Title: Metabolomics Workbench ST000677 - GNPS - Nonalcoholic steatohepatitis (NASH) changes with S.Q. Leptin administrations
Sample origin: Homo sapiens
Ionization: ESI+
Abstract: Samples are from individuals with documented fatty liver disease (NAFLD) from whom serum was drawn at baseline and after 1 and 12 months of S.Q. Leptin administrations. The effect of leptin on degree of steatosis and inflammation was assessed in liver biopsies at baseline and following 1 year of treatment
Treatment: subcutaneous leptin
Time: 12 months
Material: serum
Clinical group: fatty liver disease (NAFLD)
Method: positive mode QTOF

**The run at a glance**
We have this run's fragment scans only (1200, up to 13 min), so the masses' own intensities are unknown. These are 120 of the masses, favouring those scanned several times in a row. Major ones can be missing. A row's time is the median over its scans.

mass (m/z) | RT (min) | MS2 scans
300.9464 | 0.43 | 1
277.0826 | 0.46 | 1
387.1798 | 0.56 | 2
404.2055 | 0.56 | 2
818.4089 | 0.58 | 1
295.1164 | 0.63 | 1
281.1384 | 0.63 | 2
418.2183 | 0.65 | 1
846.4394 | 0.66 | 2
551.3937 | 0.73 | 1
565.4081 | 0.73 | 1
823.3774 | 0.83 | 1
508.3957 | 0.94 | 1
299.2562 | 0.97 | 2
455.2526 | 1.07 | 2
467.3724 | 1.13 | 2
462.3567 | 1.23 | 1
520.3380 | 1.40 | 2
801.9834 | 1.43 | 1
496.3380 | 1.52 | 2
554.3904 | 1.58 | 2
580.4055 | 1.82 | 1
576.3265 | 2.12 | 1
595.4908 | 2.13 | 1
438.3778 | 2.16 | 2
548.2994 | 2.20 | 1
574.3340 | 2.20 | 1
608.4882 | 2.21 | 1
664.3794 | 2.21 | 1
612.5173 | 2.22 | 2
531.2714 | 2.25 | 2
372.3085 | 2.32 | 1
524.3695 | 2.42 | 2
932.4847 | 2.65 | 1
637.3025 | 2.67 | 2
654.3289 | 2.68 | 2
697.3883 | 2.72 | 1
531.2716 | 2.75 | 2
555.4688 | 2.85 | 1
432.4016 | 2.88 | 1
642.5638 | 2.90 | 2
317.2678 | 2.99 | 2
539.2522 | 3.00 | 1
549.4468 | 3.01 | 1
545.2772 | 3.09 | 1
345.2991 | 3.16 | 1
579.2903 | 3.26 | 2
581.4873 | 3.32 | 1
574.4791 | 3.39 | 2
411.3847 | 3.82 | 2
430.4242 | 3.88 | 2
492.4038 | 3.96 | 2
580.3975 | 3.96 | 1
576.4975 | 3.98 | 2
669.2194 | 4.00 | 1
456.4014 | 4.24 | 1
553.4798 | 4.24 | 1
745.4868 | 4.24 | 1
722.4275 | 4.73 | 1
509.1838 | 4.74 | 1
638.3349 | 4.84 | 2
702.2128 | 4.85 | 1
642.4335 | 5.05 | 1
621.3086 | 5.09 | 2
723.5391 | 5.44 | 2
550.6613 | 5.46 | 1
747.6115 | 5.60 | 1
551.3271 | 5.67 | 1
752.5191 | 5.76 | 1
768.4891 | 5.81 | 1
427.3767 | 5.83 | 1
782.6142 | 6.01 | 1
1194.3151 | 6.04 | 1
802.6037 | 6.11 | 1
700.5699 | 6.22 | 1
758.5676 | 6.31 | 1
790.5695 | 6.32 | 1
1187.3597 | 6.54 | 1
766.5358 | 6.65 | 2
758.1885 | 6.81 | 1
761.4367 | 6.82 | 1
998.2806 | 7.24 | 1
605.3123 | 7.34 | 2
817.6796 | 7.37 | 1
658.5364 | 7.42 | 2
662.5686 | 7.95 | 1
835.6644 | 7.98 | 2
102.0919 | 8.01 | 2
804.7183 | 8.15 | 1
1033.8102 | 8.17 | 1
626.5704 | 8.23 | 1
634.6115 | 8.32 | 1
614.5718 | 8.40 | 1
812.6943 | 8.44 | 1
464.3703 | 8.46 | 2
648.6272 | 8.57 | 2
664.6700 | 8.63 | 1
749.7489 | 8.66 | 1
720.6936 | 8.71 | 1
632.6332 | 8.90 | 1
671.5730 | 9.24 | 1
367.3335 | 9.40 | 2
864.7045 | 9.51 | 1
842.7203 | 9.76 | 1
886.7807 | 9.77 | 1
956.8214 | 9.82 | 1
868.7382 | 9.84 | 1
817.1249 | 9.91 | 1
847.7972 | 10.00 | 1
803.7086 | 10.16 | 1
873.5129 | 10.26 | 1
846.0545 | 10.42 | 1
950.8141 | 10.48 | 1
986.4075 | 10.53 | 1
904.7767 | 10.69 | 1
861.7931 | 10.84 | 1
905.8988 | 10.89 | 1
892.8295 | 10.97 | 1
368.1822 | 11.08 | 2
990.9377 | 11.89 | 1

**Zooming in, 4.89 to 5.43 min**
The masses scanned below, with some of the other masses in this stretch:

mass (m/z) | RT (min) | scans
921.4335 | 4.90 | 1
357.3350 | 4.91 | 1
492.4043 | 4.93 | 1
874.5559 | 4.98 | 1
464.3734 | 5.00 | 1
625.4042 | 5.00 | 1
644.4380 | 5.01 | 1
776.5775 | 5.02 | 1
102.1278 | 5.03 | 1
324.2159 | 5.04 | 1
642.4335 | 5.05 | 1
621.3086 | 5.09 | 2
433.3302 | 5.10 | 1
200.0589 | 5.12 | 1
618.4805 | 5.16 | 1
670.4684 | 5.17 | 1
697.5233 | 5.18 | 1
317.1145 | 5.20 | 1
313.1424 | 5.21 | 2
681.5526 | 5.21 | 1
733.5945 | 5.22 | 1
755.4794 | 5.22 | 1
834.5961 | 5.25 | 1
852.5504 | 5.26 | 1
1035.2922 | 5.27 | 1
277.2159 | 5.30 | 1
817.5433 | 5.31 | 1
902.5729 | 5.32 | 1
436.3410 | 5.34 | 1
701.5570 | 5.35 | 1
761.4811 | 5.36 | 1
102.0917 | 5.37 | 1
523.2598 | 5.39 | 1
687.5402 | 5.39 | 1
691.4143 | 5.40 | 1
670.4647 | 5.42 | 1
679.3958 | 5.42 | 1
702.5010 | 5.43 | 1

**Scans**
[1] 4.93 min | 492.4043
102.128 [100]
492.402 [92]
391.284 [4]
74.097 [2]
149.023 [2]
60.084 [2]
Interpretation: Tentative composition C30H54NO4+.

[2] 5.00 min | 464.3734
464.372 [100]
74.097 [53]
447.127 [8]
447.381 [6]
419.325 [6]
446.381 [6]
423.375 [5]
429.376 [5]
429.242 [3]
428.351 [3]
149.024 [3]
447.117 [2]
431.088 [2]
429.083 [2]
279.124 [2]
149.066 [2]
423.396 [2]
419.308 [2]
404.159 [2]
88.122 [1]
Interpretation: Tentative composition C28H50NO4+.
Assigned peaks: m/z 74.097 C4H12N+; m/z 428.351 C28H46NO2+; m/z 464.372 precursor

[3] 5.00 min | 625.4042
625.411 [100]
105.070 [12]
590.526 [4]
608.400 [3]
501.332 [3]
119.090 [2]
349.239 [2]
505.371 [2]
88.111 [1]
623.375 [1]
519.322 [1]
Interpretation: Low-mass fragments fit 105.070 C8H9+, 88.111 C5H14N+.

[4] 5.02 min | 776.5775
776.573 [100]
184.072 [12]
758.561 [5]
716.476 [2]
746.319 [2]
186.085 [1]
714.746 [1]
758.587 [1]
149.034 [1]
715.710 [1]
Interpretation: Tentative composition C42H83NO9P+. Likely class: Glycerophospholipids.
Assigned peaks: m/z 184.072 C5H15NO4P+; m/z 776.573 precursor

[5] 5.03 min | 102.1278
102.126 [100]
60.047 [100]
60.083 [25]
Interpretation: Tentative composition C6H16N+. Much of the strong signal is not assigned to this ion.

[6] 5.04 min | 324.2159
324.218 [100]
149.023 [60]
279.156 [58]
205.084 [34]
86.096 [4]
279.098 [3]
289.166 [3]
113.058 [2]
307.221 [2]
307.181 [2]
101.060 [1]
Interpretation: Composition C18H30NO4+; not identified further. A better scan would help confirm this.

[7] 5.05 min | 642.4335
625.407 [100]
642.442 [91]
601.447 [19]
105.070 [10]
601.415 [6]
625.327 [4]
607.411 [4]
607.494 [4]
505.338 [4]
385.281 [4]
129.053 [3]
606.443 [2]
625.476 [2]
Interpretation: Precursor loses NH3 to 625.407. Low-mass fragments fit 105.070 C8H9+.

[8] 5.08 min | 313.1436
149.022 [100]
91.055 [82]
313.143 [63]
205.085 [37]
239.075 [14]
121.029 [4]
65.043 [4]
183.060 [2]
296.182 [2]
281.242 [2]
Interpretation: [M+H]+ of C19H20O4; probably Benzyl butyl phthalate, CCCCOC(=O)c1ccccc1C(=O)OCc1ccccc1 or a near isomer.
Ranked candidates for C19H20O4 [M+H]+: Benzyl butyl phthalate, CCCCOC(=O)c1ccccc1C(=O)OCc1ccccc1: 0.45; other: 0.55
Assigned peaks: m/z 91.055 C7H7+; m/z 149.022 C8H5O3+; m/z 205.085 C12H13O3+; m/z 313.143 precursor

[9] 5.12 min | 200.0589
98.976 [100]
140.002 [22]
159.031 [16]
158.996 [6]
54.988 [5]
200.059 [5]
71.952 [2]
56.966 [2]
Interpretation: Likely calcium adduct ion: CaC7H14NO3+.

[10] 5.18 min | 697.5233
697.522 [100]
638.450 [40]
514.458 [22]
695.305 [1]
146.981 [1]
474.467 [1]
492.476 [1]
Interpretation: Lipid SM 32:1;O2 (C37H75N2O6P, [M+Na]+); chains and positions are not fixed.
Assigned peaks: m/z 638.450 C34H66NNaO6P+; m/z 697.522 precursor

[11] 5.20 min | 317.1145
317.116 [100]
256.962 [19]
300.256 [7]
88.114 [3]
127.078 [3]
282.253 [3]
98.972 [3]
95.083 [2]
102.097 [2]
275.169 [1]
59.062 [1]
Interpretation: Tentative composition C16H22KO4+. Another ion of the same compound would help confirm this.

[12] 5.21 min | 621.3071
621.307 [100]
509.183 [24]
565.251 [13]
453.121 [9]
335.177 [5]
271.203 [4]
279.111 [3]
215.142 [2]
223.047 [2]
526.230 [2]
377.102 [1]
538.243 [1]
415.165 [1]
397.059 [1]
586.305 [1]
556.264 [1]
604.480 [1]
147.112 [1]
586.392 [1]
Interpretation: C33H51O7P2+; most likely C33H50O7P2 as [M+H]+. No structure assigned. Likely class: Benzene and substituted derivatives.
Assigned peaks: m/z 215.142 C15H19O+; m/z 279.111 C8H25O6P2+; m/z 453.121 C21H27O7P2+; m/z 509.183 C25H35O7P2+; m/z 621.307 precursor

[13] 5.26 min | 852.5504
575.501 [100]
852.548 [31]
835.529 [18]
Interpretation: C43H83NO13P+; most likely C43H79O13P as [M+NH4]+. No structure assigned.
Assigned peaks: m/z 575.501 C37H67O4+; m/z 835.529 C43H80O13P+; m/z 852.548 precursor

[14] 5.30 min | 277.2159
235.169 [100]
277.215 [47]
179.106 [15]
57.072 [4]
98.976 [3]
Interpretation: C18H29O2+; most likely C18H28O2 as [M+H]+. No structure assigned.
Assigned peaks: m/z 179.106 C11H15O2+; m/z 235.169 C15H23O2+; m/z 277.215 precursor

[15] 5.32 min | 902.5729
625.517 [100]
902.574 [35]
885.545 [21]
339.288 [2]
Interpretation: C47H85NO13P+; most likely C47H81O13P as [M+NH4]+. No structure assigned.
Assigned peaks: m/z 885.545 C47H82O13P+; m/z 902.574 precursor

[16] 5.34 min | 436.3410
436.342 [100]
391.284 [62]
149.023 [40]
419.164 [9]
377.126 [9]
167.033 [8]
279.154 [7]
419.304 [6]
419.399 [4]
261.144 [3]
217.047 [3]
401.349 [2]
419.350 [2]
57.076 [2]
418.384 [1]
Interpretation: C26H46NO4+; most likely C26H42O4 as [M+NH4]+. No structure assigned.
Assigned peaks: m/z 149.023 C8H5O3+; m/z 167.033 C8H7O4+; m/z 391.284 C24H39O4+; m/z 436.342 precursor

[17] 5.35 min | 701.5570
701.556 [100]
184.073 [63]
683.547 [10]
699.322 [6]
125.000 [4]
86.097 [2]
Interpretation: SM 34:2;O2, C39H77N2O6P, [M+H]+; sphingomyelin by its class-specific fragments. Sum composition; the individual chains are not resolved.
Assigned peaks: m/z 125.000 C2H6O4P+; m/z 184.073 C5H15NO4P+; m/z 683.547 C39H76N2O5P+; m/z 701.556 precursor

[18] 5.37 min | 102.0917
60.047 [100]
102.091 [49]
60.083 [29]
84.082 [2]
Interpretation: Tentative composition C5H12NO+.

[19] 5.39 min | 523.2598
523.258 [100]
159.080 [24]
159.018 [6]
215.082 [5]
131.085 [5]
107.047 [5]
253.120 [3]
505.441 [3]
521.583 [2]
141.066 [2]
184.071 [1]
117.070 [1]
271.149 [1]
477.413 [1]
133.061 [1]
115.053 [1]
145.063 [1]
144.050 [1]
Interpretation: Low-mass fragments fit 131.085 C10H11+, 117.070 C9H9+.

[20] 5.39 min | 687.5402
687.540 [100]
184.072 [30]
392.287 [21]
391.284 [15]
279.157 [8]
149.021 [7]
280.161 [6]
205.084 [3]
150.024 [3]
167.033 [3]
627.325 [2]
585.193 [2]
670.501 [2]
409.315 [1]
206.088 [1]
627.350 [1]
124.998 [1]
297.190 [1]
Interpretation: [M+H]+ of SM 33:2;O2, C38H75N2O6P (rule-based lipid annotation). Sum composition; the individual chains are not resolved.
Assigned peaks: m/z 184.072 C5H15NO4P+; m/z 205.084 C12H13O3+; m/z 687.540 precursor

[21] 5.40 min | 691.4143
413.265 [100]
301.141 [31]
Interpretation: Tentative composition C40H60NaO8+. A better scan would help confirm this.

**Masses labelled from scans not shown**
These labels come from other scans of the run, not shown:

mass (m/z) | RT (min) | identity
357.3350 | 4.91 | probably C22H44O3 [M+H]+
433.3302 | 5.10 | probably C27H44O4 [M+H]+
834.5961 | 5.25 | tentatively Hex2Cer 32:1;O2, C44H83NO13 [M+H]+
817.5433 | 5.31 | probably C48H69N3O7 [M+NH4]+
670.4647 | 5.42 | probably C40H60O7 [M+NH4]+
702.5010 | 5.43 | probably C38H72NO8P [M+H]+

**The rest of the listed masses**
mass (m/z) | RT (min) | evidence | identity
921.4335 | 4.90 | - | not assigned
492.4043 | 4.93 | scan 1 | tentatively C30H54NO4+
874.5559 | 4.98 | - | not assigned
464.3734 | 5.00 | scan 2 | tentatively C28H50NO4+
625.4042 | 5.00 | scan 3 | not assigned
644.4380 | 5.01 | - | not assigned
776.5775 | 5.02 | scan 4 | tentatively C42H83NO9P+
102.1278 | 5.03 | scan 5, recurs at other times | tentatively C6H16N+ (the spectrum may be mixed) (perhaps background, or a peak's tail)
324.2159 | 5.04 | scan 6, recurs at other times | probably C18H30NO4+ (perhaps background, or a peak's tail)
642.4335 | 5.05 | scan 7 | not assigned
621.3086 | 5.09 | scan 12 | probably C33H50O7P2 [M+H]+
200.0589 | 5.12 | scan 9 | probably a calcium adduct ion
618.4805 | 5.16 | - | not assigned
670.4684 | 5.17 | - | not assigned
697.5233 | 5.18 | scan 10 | SM 32:1;O2, C37H75N2O6P [M+Na]+
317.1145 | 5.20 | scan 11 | tentatively C16H22KO4+
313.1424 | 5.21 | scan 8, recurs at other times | likely Benzyl butyl phthalate or an isomer, C19H20O4 [M+H]+, usually a lab contaminant (perhaps background, or a peak's tail)
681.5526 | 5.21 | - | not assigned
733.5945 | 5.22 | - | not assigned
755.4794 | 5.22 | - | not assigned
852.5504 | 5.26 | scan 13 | probably C43H79O13P [M+NH4]+
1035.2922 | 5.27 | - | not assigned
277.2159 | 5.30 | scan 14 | probably C18H28O2 [M+H]+
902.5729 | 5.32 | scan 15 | probably C47H81O13P [M+NH4]+
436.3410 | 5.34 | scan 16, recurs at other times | probably C26H42O4 [M+NH4]+ (perhaps background, or a peak's tail)
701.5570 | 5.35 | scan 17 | SM 34:2;O2, C39H77N2O6P [M+H]+
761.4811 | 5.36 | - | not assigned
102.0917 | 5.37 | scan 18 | tentatively C5H12NO+
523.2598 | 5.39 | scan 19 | not assigned
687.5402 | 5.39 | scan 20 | SM 33:2;O2, C38H75N2O6P [M+H]+
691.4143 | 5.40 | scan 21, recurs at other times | tentatively C40H60NaO8+ (perhaps background, or a peak's tail)
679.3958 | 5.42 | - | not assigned